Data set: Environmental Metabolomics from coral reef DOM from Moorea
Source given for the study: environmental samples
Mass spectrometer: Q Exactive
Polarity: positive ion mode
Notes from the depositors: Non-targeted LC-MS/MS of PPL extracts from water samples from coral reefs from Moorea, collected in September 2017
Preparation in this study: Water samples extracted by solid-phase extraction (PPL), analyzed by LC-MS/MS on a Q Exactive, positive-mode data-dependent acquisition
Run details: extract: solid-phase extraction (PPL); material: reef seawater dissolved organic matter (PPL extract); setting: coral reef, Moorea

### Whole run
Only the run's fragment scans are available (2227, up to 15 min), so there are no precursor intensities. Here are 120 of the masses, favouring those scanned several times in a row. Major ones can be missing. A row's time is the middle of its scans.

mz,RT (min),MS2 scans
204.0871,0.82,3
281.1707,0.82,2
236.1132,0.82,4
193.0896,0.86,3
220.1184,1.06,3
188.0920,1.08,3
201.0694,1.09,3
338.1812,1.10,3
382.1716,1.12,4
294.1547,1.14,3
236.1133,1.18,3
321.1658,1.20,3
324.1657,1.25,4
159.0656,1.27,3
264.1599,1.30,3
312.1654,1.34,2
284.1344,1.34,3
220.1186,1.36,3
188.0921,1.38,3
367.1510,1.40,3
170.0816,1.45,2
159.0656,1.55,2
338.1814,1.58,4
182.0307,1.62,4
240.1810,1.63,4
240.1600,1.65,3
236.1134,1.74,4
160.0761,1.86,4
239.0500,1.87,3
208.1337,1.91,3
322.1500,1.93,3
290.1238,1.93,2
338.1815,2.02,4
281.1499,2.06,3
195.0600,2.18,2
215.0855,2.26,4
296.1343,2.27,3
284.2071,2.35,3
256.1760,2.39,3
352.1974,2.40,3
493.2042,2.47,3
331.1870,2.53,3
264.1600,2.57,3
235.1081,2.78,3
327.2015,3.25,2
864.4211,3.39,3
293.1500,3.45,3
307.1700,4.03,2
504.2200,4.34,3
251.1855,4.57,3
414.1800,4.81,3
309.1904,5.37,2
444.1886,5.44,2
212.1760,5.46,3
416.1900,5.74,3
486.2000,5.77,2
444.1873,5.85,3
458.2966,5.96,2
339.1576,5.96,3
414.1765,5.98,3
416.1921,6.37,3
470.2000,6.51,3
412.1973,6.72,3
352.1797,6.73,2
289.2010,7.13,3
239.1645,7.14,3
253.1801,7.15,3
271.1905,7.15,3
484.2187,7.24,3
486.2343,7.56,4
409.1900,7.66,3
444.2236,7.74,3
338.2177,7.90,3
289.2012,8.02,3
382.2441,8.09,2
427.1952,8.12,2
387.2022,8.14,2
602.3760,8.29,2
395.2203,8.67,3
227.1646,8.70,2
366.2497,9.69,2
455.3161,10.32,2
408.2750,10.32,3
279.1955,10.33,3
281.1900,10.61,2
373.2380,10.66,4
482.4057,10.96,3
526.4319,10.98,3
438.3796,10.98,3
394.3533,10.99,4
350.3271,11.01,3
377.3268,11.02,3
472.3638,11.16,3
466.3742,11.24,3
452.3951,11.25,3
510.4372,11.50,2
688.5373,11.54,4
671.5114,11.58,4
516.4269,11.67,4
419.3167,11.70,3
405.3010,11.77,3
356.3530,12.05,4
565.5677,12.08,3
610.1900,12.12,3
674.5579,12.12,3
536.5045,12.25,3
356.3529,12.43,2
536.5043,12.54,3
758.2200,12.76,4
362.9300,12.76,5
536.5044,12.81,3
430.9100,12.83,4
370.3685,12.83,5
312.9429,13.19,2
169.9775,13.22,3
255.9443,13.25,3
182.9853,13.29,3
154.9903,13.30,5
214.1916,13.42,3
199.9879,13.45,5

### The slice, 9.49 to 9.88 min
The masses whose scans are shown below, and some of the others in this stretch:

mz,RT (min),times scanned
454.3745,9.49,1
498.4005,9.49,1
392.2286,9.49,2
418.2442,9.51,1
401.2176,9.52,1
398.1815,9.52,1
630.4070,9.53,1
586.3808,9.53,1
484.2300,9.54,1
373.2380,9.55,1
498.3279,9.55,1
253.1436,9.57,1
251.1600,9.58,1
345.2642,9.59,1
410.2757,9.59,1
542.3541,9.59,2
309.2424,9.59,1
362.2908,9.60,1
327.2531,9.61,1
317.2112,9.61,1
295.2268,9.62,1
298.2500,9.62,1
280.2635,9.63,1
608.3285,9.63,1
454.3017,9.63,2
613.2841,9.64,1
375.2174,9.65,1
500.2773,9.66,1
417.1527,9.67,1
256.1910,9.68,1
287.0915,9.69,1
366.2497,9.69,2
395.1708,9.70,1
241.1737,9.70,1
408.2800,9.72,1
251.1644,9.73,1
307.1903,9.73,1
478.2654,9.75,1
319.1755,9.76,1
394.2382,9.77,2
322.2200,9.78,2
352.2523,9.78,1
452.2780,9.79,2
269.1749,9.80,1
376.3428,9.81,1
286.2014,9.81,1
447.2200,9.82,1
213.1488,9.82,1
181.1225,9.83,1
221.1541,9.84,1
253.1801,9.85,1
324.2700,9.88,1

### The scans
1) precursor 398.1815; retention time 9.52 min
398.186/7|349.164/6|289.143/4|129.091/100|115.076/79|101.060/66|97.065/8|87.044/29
Tentative composition C19H28NO8+. This spectrum alone may not be enough to confirm it. (p = 0.56).
Fragment ions:
- 87.044 C4H7O2+
- 97.065 C6H9O+
- 101.060 C5H9O2+
- 115.076 C6H11O2+
- 129.091 C7H13O2+
- 289.143 C17H21O4+
- 398.186 precursor

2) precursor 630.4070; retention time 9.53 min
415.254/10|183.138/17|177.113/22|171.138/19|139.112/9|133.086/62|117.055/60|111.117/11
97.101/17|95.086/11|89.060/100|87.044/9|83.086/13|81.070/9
Likely formula C29H56O13 ([M+NH4]+, ion C29H60NO13+). (p = 0.95). Class: Carboxylic acids and derivatives.
Fragment ions:
- 81.070 C6H9+
- 83.086 C6H11+
- 87.044 C4H7O2+
- 89.060 C4H9O2+
- 95.086 C7H11+
- 97.101 C7H13+
- 111.117 C8H15+
- 117.055 C5H9O3+
- 133.086 C6H13O3+
- 139.112 C9H15O+
- 171.138 C10H19O2+
- 177.113 C8H17O4+
- 183.138 C11H19O2+
- 415.254 C18H39O10+

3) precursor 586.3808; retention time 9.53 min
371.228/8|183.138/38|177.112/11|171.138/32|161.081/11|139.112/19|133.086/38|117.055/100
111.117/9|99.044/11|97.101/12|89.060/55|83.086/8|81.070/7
Likely formula C27H52O12 ([M+NH4]+, ion C27H56NO12+). (p = 0.98).
Fragment ions:
- 81.070 C6H9+
- 83.086 C6H11+
- 89.060 C4H9O2+
- 97.101 C7H13+
- 99.044 C5H7O2+
- 111.117 C8H15+
- 117.055 C5H9O3+
- 133.086 C6H13O3+
- 139.112 C9H15O+
- 161.081 C7H13O4+
- 171.138 C10H19O2+
- 177.112 C8H17O4+
- 183.138 C11H19O2+
- 371.228 C16H35O9+

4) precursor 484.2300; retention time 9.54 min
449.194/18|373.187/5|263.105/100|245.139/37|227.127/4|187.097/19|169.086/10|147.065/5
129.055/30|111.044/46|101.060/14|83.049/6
Mass differences fit H2O + NH3 to 449.194. Small ions: 169.086 C9H13O3+, 147.065 C6H11O4+, 129.055 C6H9O3+, 111.044 C6H7O2+, 101.060 C5H9O2+, 83.049 C5H7O+. No confident formula. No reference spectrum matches.

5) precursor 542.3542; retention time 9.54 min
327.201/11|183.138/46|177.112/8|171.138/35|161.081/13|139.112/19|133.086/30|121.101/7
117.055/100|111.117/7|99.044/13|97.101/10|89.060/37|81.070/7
Likely formula C25H48O11 ([M+NH4]+, ion C25H52NO11+). (p = 0.99).
Fragment ions:
- 81.070 C6H9+
- 89.060 C4H9O2+
- 97.101 C7H13+
- 99.044 C5H7O2+
- 111.117 C8H15+
- 117.055 C5H9O3+
- 121.101 C9H13+
- 133.086 C6H13O3+
- 139.112 C9H15O+
- 161.081 C7H13O4+
- 171.138 C10H19O2+
- 177.112 C8H17O4+
- 183.138 C11H19O2+
- 327.201 C14H31O8+

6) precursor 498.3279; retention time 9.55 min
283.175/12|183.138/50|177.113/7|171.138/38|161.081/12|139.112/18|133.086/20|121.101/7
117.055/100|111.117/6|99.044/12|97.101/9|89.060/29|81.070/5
Likely formula C23H44O10 ([M+NH4]+, ion C23H48NO10+). (p = 0.99).
Fragment ions:
- 81.070 C6H9+
- 89.060 C4H9O2+
- 97.101 C7H13+
- 99.044 C5H7O2+
- 111.117 C8H15+
- 117.055 C5H9O3+
- 121.101 C9H13+
- 133.086 C6H13O3+
- 139.112 C9H15O+
- 161.081 C7H13O4+
- 171.138 C10H19O2+
- 177.113 C8H17O4+
- 183.138 C11H19O2+
- 283.175 C12H27O7+

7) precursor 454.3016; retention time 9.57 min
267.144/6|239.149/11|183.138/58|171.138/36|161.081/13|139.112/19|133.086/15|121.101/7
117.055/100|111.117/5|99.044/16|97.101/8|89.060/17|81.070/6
Likely formula C21H40O9 ([M+NH4]+, ion C21H44NO9+). (p = 0.97).
Chance of each structure for C21H40O9 [M+NH4]+:
- COC(=O)CCCCCCCCOCCOCCOCCOCCOCC(=O)OC (in silico) (0.15)
- other (0.85)
Fragment ions:
- 81.070 C6H9+
- 89.060 C4H9O2+
- 97.101 C7H13+
- 99.044 C5H7O2+
- 111.117 C8H15+
- 117.055 C5H9O3+
- 121.101 C9H13+
- 133.086 C6H13O3+
- 139.112 C9H15O+
- 161.081 C7H13O4+
- 171.138 C10H19O2+
- 183.138 C11H19O2+
- 239.149 C10H23O6+
- 267.144 C11H23O7+

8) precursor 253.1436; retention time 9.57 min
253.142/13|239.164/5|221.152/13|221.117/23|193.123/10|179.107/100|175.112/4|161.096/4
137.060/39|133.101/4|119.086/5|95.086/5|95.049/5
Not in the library, but it fragments like Methyl jasmonate (CCC=CCC1C(=O)CCC1CC(=O)OC) offset by +27.9949 = +CO. So [M+H]+ of C14H20O4. The link is tentative.
Fragment ions:
- 95.049 C6H7O+
- 95.086 C7H11+
- 119.086 C9H11+
- 133.101 C10H13+
- 137.060 C8H9O2+
- 161.096 C11H13O+ (loss of C3H8O3)
- 175.112 C12H15O+ (loss of C2H6O3)
- 179.107 C11H15O2+ (loss of C3H6O2)
- 193.123 C12H17O2+ (loss of C2H4O2)
- 221.117 C13H17O3+ (loss of CH4O)
- 253.142 precursor

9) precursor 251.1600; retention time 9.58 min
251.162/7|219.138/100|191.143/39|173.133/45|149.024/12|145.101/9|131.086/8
No confident formula. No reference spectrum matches.

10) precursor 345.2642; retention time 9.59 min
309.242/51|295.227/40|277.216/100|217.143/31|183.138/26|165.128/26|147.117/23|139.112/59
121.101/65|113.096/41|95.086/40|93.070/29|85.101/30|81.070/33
Tentatively the lipid FA 18:1;O3 methyl ester (C19H36O5, [M+H]+). (p = 0.54).
Fragment ions:
- 81.070 C6H9+
- 85.101 C6H13+
- 93.070 C7H9+
- 95.086 C7H11+
- 113.096 C7H13O+
- 121.101 C9H13+
- 139.112 C9H15O+
- 147.117 C11H15+
- 165.128 C11H17O+
- 183.138 C11H19O2+
- 217.143 C11H21O4+
- 277.216 C18H29O2+
- 295.227 C18H31O3+
- 309.242 C19H33O3+ (loss of 2 H2O)

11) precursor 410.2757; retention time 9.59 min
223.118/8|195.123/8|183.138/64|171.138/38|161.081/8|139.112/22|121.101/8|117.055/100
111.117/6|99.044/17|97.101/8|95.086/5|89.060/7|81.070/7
Likely formula C19H36O8 ([M+NH4]+, ion C19H40NO8+). (p = 0.87).
Fragment ions:
- 81.070 C6H9+
- 89.060 C4H9O2+
- 95.086 C7H11+
- 97.101 C7H13+
- 99.044 C5H7O2+
- 111.117 C8H15+
- 117.055 C5H9O3+
- 121.101 C9H13+
- 139.112 C9H15O+
- 161.081 C7H13O4+
- 171.138 C10H19O2+
- 183.138 C11H19O2+
- 195.123 C8H19O5+
- 223.118 C9H19O6+

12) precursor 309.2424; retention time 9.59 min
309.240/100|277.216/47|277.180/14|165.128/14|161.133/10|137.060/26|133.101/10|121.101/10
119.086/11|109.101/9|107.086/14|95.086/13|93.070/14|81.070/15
Comes out with scan 10, and the two masses fit one molecule, C19H36O5, as [M+H]+ there and [M+H-2H2O]+ here. Without that clue: Mass differences fit CH4O to 277.216. Formula candidates: C19H33O3+, score 0.69. If C19H33O3+: assigned ions: 277.216 C18H29O2+, 165.128 C11H17O+, 161.133 C12H17+, 137.060 C8H9O2+, 133.101 C10H13+, 121.101 C9H13+, 119.086 C9H11+, 109.101 C8H13+, 107.086 C8H11+, 95.086 C7H11+, 93.070 C7H9+, 81.070 C6H9+. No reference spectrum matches. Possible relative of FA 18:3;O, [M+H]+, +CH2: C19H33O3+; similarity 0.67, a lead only.

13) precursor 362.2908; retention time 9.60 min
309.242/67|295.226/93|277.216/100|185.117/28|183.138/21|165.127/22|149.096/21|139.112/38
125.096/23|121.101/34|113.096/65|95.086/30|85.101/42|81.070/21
Comes out with scan 10, and together they fit one molecule, C19H36O5, as [M+H]+ there and [M+NH4]+ here. Tentatively the lipid FA 18:1;O3 methyl ester (C19H36O5, [M+NH4]+). (p = 0.56).
Fragment ions:
- 81.070 C6H9+
- 85.101 C6H13+
- 95.086 C7H11+
- 113.096 C7H13O+
- 121.101 C9H13+
- 125.096 C8H13O+
- 139.112 C9H15O+
- 149.096 C10H13O+
- 165.127 C11H17O+
- 183.138 C11H19O2+
- 185.117 C10H17O3+
- 277.216 C18H29O2+
- 295.226 C18H31O3+
- 309.242 C19H33O3+ (loss of 2 H2O + NH3)

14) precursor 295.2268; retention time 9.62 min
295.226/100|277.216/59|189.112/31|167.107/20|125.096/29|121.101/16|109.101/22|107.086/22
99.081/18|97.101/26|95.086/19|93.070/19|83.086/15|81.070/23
Ion formula C18H31O3+; adduct and structure open. (p = 1.00).
Fragment ions:
- 81.070 C6H9+
- 83.086 C6H11+
- 93.070 C7H9+
- 95.086 C7H11+
- 97.101 C7H13+
- 99.081 C6H11O+
- 107.086 C8H11+
- 109.101 C8H13+
- 121.101 C9H13+
- 125.096 C8H13O+
- 167.107 C10H15O2+
- 277.216 C18H29O2+ (loss of H2O)
- 295.226 precursor

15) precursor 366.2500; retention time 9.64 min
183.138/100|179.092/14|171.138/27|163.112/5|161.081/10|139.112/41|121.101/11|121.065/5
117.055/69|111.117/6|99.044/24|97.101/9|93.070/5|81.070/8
Likely formula C17H32O7 ([M+NH4]+, ion C17H36NO7+). (p = 0.97).
Fragment ions:
- 81.070 C6H9+
- 93.070 C7H9+
- 97.101 C7H13+
- 99.044 C5H7O2+
- 111.117 C8H15+
- 117.055 C5H9O3+
- 121.065 C8H9O+
- 121.101 C9H13+
- 139.112 C9H15O+
- 161.081 C7H13O4+
- 163.112 C11H15O+
- 171.138 C10H19O2+
- 179.092 C7H15O5+
- 183.138 C11H19O2+

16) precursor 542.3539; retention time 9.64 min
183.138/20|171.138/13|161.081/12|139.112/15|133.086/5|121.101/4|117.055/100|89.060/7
Likely formula C25H48O11 ([M+NH4]+, ion C25H52NO11+). (p = 0.99).
Fragment ions:
- 89.060 C4H9O2+
- 117.055 C5H9O3+
- 121.101 C9H13+
- 133.086 C6H13O3+
- 139.112 C9H15O+
- 161.081 C7H13O4+
- 171.138 C10H19O2+
- 183.138 C11H19O2+

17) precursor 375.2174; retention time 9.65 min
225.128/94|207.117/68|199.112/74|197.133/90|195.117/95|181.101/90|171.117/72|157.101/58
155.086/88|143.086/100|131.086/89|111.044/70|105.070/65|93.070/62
Ion formula C22H31O5+; adduct and structure open. (p = 0.98).
Fragment ions:
- 93.070 C7H9+
- 105.070 C8H9+
- 111.044 C6H7O2+
- 131.086 C10H11+
- 143.086 C11H11+
- 155.086 C12H11+
- 157.101 C12H13+
- 171.117 C13H15+
- 181.101 C14H13+
- 195.117 C15H15+
- 197.133 C15H17+
- 199.112 C14H15O+
- 225.128 C16H17O+

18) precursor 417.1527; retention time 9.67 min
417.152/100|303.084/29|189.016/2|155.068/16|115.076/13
Likely formula C20H26O8 ([M+Na]+, ion C20H26NaO8+). (p = 0.97).
Chance of each structure for C20H26O8 [M+Na]+:
- 6-[2-(5-carboxypentoxycarbonyl)benzoyl]oxyhexanoic acid, O=C(O)CCCCCOC(=O)c1ccccc1C(=O)OCCCCCC(=O)O (0.23)
- bis(2-hydroxyhexanoyl) benzene-1,2-dicarboxylate, CCCCC(O)C(=O)OC(=O)c1ccccc1C(=O)OC(=O)C(O)CCCC (0.03)
- CC(C)(C)C(OC(=O)c1ccccc1C(=O)OC(C(=O)O)C(C)(C)C)C(=O)O (0.03)
- other (0.71)
Fragment ions:
- 115.076 C6H11O2+
- 155.068 C6H12NaO3+
- 189.016 C8H6NaO4+
- 303.084 C14H16NaO6+
- 417.152 precursor

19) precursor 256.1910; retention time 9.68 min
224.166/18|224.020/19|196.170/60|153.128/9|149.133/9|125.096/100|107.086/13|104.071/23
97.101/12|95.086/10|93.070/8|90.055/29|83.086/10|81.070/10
Tentatively the lipid FA 11:1 amide of alanine (C14H25NO3, [M+H]+). (p = 0.54).
Fragment ions:
- 81.070 C6H9+
- 83.086 C6H11+
- 90.055 C3H8NO2+
- 93.070 C7H9+
- 95.086 C7H11+
- 97.101 C7H13+
- 104.071 C4H10NO2+
- 107.086 C8H11+
- 125.096 C8H13O+
- 149.133 C11H17+
- 153.128 C10H17O+
- 196.170 C12H22NO+ (loss of C2H4O2)
- 224.166 C13H22NO2+ (loss of CH4O)

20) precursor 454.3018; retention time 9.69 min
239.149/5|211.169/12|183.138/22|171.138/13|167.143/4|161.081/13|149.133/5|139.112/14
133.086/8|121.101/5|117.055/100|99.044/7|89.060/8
Likely formula C21H40O9 ([M+NH4]+, ion C21H44NO9+). (p = 0.96).
Chance of each structure for C21H40O9 [M+NH4]+:
- COC(=O)CCCCCCCCOCCOCCOCCOCCOCC(=O)OC (in silico) (0.15)
- other (0.85)
Fragment ions:
- 89.060 C4H9O2+
- 99.044 C5H7O2+
- 117.055 C5H9O3+
- 121.101 C9H13+
- 133.086 C6H13O3+
- 139.112 C9H15O+
- 149.133 C11H17+
- 161.081 C7H13O4+
- 167.143 C11H19O+
- 171.138 C10H19O2+
- 183.138 C11H19O2+
- 211.169 C13H23O2+
- 239.149 C10H23O6+

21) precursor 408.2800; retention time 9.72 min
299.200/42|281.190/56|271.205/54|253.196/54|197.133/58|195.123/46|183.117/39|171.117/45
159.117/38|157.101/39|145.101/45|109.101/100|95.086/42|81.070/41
Small ions: 171.117 C13H15+, 159.117 C12H15+, 157.101 C12H13+, 145.101 C11H13+, 109.101 C8H13+, 95.086 C7H11+, 81.070 C6H9+. No confident formula. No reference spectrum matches.

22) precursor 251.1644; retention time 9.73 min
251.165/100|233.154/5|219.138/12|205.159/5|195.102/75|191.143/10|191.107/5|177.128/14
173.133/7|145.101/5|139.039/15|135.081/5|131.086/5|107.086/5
Ion formula C15H23O3+; adduct and structure open. (p = 1.00).
Fragment ions:
- 107.086 C8H11+
- 131.086 C10H11+
- 135.081 C9H11O+
- 139.039 C7H7O3+
- 145.101 C11H13+
- 173.133 C13H17+ (loss of C2H6O3)
- 177.128 C12H17O+ (loss of C3H6O2)
- 191.107 C12H15O2+ (loss of C3H8O)
- 191.143 C13H19O+ (loss of C2H4O2)
- 195.102 C11H15O3+ (loss of C4H8)
- 205.159 C14H21O+ (loss of CH2O2)
- 219.138 C14H19O2+ (loss of CH4O)
- 233.154 C15H21O2+ (loss of H2O)
- 251.165 precursor

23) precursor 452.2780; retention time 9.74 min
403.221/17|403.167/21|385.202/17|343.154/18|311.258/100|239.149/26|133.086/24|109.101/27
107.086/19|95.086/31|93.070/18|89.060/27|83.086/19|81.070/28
Level 3: LPE 16:1 | C21H42NO7P | [M+H]+.
Fragment ions:
- 81.070 C6H9+
- 83.086 C6H11+
- 89.060 C4H9O2+
- 93.070 C7H9+
- 95.086 C7H11+
- 107.086 C8H11+
- 109.101 C8H13+
- 133.086 C6H13O3+
- 311.258 C19H35O3+

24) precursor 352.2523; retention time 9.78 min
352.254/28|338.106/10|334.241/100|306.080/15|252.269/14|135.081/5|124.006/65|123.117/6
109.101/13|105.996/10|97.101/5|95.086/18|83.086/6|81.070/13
Likely formula C17H37NO4S ([M+H]+, ion C17H38NO4S+). (p = 0.95).
Fragment ions:
- 81.070 C6H9+
- 83.086 C6H11+
- 95.086 C7H11+
- 97.101 C7H13+
- 105.996 C2H4NO2S+
- 109.101 C8H13+
- 123.117 C9H15+
- 124.006 C2H6NO3S+
- 135.081 C9H11O+
- 252.269 C17H34N+
- 334.241 C17H36NO3S+ (loss of H2O)
- 352.254 precursor

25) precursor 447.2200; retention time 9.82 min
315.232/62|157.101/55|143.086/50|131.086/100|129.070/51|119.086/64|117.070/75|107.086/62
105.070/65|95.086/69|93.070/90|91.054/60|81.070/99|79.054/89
Formula candidates: C25H35O5S+, score 0.71. If C25H35O5S+: assigned product ions: 315.232 C21H31O2+, 157.101 C12H13+, 143.086 C11H11+, 131.086 C10H11+, 129.070 C10H9+, 119.086 C9H11+, 117.070 C9H9+, 107.086 C8H11+, 105.070 C8H9+, 95.086 C7H11+, 93.070 C7H9+, 91.054 C7H7+, 81.070 C6H9+, 79.054 C6H7+. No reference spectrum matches.

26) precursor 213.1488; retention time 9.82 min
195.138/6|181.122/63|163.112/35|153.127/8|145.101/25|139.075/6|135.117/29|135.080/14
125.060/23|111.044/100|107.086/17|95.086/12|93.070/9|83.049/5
Ion formula C12H21O3+; adduct and structure open. (p = 1.00).
Fragment ions:
- 83.049 C5H7O+
- 93.070 C7H9+
- 95.086 C7H11+
- 107.086 C8H11+
- 111.044 C6H7O2+
- 125.060 C7H9O2+ (loss of C5H12O)
- 135.080 C9H11O+
- 135.117 C10H15+ (loss of C2H6O3)
- 139.075 C8H11O2+ (loss of C4H10O)
- 145.101 C11H13+
- 153.127 C10H17O+ (loss of C2H4O2)
- 163.112 C11H15O+
- 181.122 C11H17O2+ (loss of CH4O)
- 195.138 C12H19O2+ (loss of H2O)

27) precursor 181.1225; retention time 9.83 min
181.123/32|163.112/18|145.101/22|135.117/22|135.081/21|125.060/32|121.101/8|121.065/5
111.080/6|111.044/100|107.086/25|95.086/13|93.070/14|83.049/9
Ion formula C11H17O2+; adduct and structure open. (p = 1.00).
Fragment ions:
- 83.049 C5H7O+ (loss of C6H10O)
- 93.070 C7H9+ (loss of C4H8O2)
- 95.086 C7H11+ (loss of C4H6O2)
- 107.086 C8H11+ (loss of C3H6O2)
- 111.044 C6H7O2+ (loss of C5H10)
- 111.080 C7H11O+ (loss of C4H6O)
- 121.065 C8H9O+ (loss of C3H8O)
- 121.101 C9H13+ (loss of C2H4O2)
- 125.060 C7H9O2+ (loss of C4H8)
- 135.081 C9H11O+ (loss of C2H6O)
- 135.117 C10H15+ (loss of CH2O2)
- 145.101 C11H13+ (loss of 2 H2O)
- 163.112 C11H15O+ (loss of H2O)
- 181.123 precursor

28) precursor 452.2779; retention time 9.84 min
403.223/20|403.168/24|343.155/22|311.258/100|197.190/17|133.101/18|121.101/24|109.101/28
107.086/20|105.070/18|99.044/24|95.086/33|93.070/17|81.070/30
[M+H]+ of LPE 16:1, C21H42NO7P (rule-based lipid annotation). Double-bond position and branching are not determined.
Fragment ions:
- 81.070 C6H9+
- 93.070 C7H9+
- 95.086 C7H11+
- 99.044 C5H7O2+
- 105.070 C8H9+
- 107.086 C8H11+
- 109.101 C8H13+
- 121.101 C9H13+
- 133.101 C10H13+
- 197.190 C13H25O+
- 311.258 C19H35O3+

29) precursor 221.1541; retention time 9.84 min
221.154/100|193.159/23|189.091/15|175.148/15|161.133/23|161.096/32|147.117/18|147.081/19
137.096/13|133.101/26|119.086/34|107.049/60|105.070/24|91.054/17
Ion formula C14H21O2+; adduct and structure open. (p = 1.00).
Fragment ions:
- 91.054 C7H7+
- 105.070 C8H9+
- 107.049 C7H7O+
- 119.086 C9H11+
- 133.101 C10H13+ (loss of C4H8O2)
- 137.096 C9H13O+ (loss of C5H8O)
- 147.081 C10H11O+ (loss of C4H10O)
- 147.117 C11H15+ (loss of C3H6O2)
- 161.096 C11H13O+ (loss of C3H8O)
- 161.133 C12H17+ (loss of C2H4O2)
- 175.148 C13H19+ (loss of CH2O2)
- 193.159 C13H21O+ (loss of CO)
- 221.154 precursor

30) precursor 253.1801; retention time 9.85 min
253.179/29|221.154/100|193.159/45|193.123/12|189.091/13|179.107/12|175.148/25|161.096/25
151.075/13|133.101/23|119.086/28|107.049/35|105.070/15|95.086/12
Ion formula C15H25O3+; adduct and structure open. (p = 1.00).
Fragment ions:
- 95.086 C7H11+
- 105.070 C8H9+
- 107.049 C7H7O+
- 119.086 C9H11+
- 133.101 C10H13+
- 151.075 C9H11O2+
- 175.148 C13H19+ (loss of C2H6O3)
- 179.107 C11H15O2+ (loss of C4H10O)
- 193.123 C12H17O2+ (loss of C3H8O)
- 193.159 C13H21O+ (loss of C2H4O2)
- 221.154 C14H21O2+ (loss of CH4O)
- 253.179 precursor

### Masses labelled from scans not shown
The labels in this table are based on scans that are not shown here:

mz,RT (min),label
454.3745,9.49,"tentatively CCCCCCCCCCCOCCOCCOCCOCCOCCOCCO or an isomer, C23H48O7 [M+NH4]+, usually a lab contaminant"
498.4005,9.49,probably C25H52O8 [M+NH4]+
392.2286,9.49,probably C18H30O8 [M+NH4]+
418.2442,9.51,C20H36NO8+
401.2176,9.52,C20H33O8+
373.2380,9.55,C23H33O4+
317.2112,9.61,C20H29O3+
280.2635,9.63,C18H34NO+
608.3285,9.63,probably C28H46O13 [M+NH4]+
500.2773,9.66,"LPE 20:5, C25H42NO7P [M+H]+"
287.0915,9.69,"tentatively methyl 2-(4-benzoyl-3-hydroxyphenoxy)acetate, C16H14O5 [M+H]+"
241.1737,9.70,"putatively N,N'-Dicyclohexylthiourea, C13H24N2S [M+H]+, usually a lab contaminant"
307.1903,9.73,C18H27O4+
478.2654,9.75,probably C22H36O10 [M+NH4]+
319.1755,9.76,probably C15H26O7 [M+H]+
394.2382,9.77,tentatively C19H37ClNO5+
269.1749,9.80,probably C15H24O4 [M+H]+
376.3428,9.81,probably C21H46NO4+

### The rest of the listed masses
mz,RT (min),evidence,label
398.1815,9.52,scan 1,tentatively C19H28NO8+
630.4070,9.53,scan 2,"probably C29H56O13 [M+NH4]+, in a PEG-type series, so probably a contaminant"
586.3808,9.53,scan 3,"probably C27H52O12 [M+NH4]+, in a PEG-type series, so probably a contaminant"
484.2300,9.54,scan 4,no label
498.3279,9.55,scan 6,"probably C23H44O10 [M+NH4]+, in a PEG-type series, so probably a contaminant"
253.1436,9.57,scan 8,probably C14H20O4 [M+H]+
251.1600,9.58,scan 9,no label
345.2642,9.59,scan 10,"tentatively FA 18:1;O3 methyl ester, C19H36O5 [M+H]+"
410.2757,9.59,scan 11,"probably C19H36O8 [M+NH4]+, in a PEG-type series, so probably a contaminant"
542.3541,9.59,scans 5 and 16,"probably C25H48O11 [M+NH4]+, in a PEG-type series, so probably a contaminant"
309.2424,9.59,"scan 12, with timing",probably [M+H-2H2O]+ of the molecule that gives 345.2642 (tentatively FA 18:1;O3 methyl ester)
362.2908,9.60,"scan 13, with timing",probably [M+NH4]+ of the molecule that gives 345.2642 (tentatively FA 18:1;O3 methyl ester)
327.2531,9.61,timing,probably [M+H-H2O]+ of the molecule that gives 345.2642 (tentatively FA 18:1;O3 methyl ester)
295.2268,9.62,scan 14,C18H31O3+
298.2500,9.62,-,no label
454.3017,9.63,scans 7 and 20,"probably C21H40O9 [M+NH4]+, in a PEG-type series, so probably a contaminant"
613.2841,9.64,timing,probably [M+Na]+ of the molecule that gives 608.3285 (C28H46O13)
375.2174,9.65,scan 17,C22H31O5+
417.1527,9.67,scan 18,probably C20H26O8 [M+Na]+
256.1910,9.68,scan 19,"tentatively FA 11:1 amide of alanine, C14H25NO3 [M+H]+"
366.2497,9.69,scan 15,"probably C17H32O7 [M+NH4]+, in a PEG-type series, so probably a contaminant"
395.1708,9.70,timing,probably [M+H]+ of the molecule that gives 417.1527 (C20H26O8)
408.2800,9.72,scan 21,no label
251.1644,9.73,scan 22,C15H23O3+
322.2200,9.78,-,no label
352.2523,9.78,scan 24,probably C17H37NO4S [M+H]+
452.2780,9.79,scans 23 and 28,"LPE 16:1, C21H42NO7P [M+H]+"
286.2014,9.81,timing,probably [M+NH4]+ of the molecule that gives 269.1749 (C15H24O4)
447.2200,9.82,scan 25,no label
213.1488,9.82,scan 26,C12H21O3+
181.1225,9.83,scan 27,C11H17O2+
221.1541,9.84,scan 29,C14H21O2+
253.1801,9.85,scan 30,C15H25O3+
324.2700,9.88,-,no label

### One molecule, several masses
- At 9.59 min, 4 masses probably come from one molecule, tentatively FA 18:1;O3 methyl ester (C19H36O5): 345.2642 [M+H]+, 362.2908 [M+NH4]+, 327.2531 [M+H-H2O]+ and 309.2424 [M+H-2H2O]+.
- At 9.63 min, 2 masses probably come from one molecule, C28H46O13: 608.3285 [M+NH4]+ and 613.2841 [M+Na]+.
- At 9.67 min, 2 masses probably come from one molecule, C20H26O8: 417.1527 [M+Na]+ and 395.1708 [M+H]+.
- At 9.80 min, 2 masses probably come from one molecule, C15H24O4: 269.1749 [M+H]+ and 286.2014 [M+NH4]+.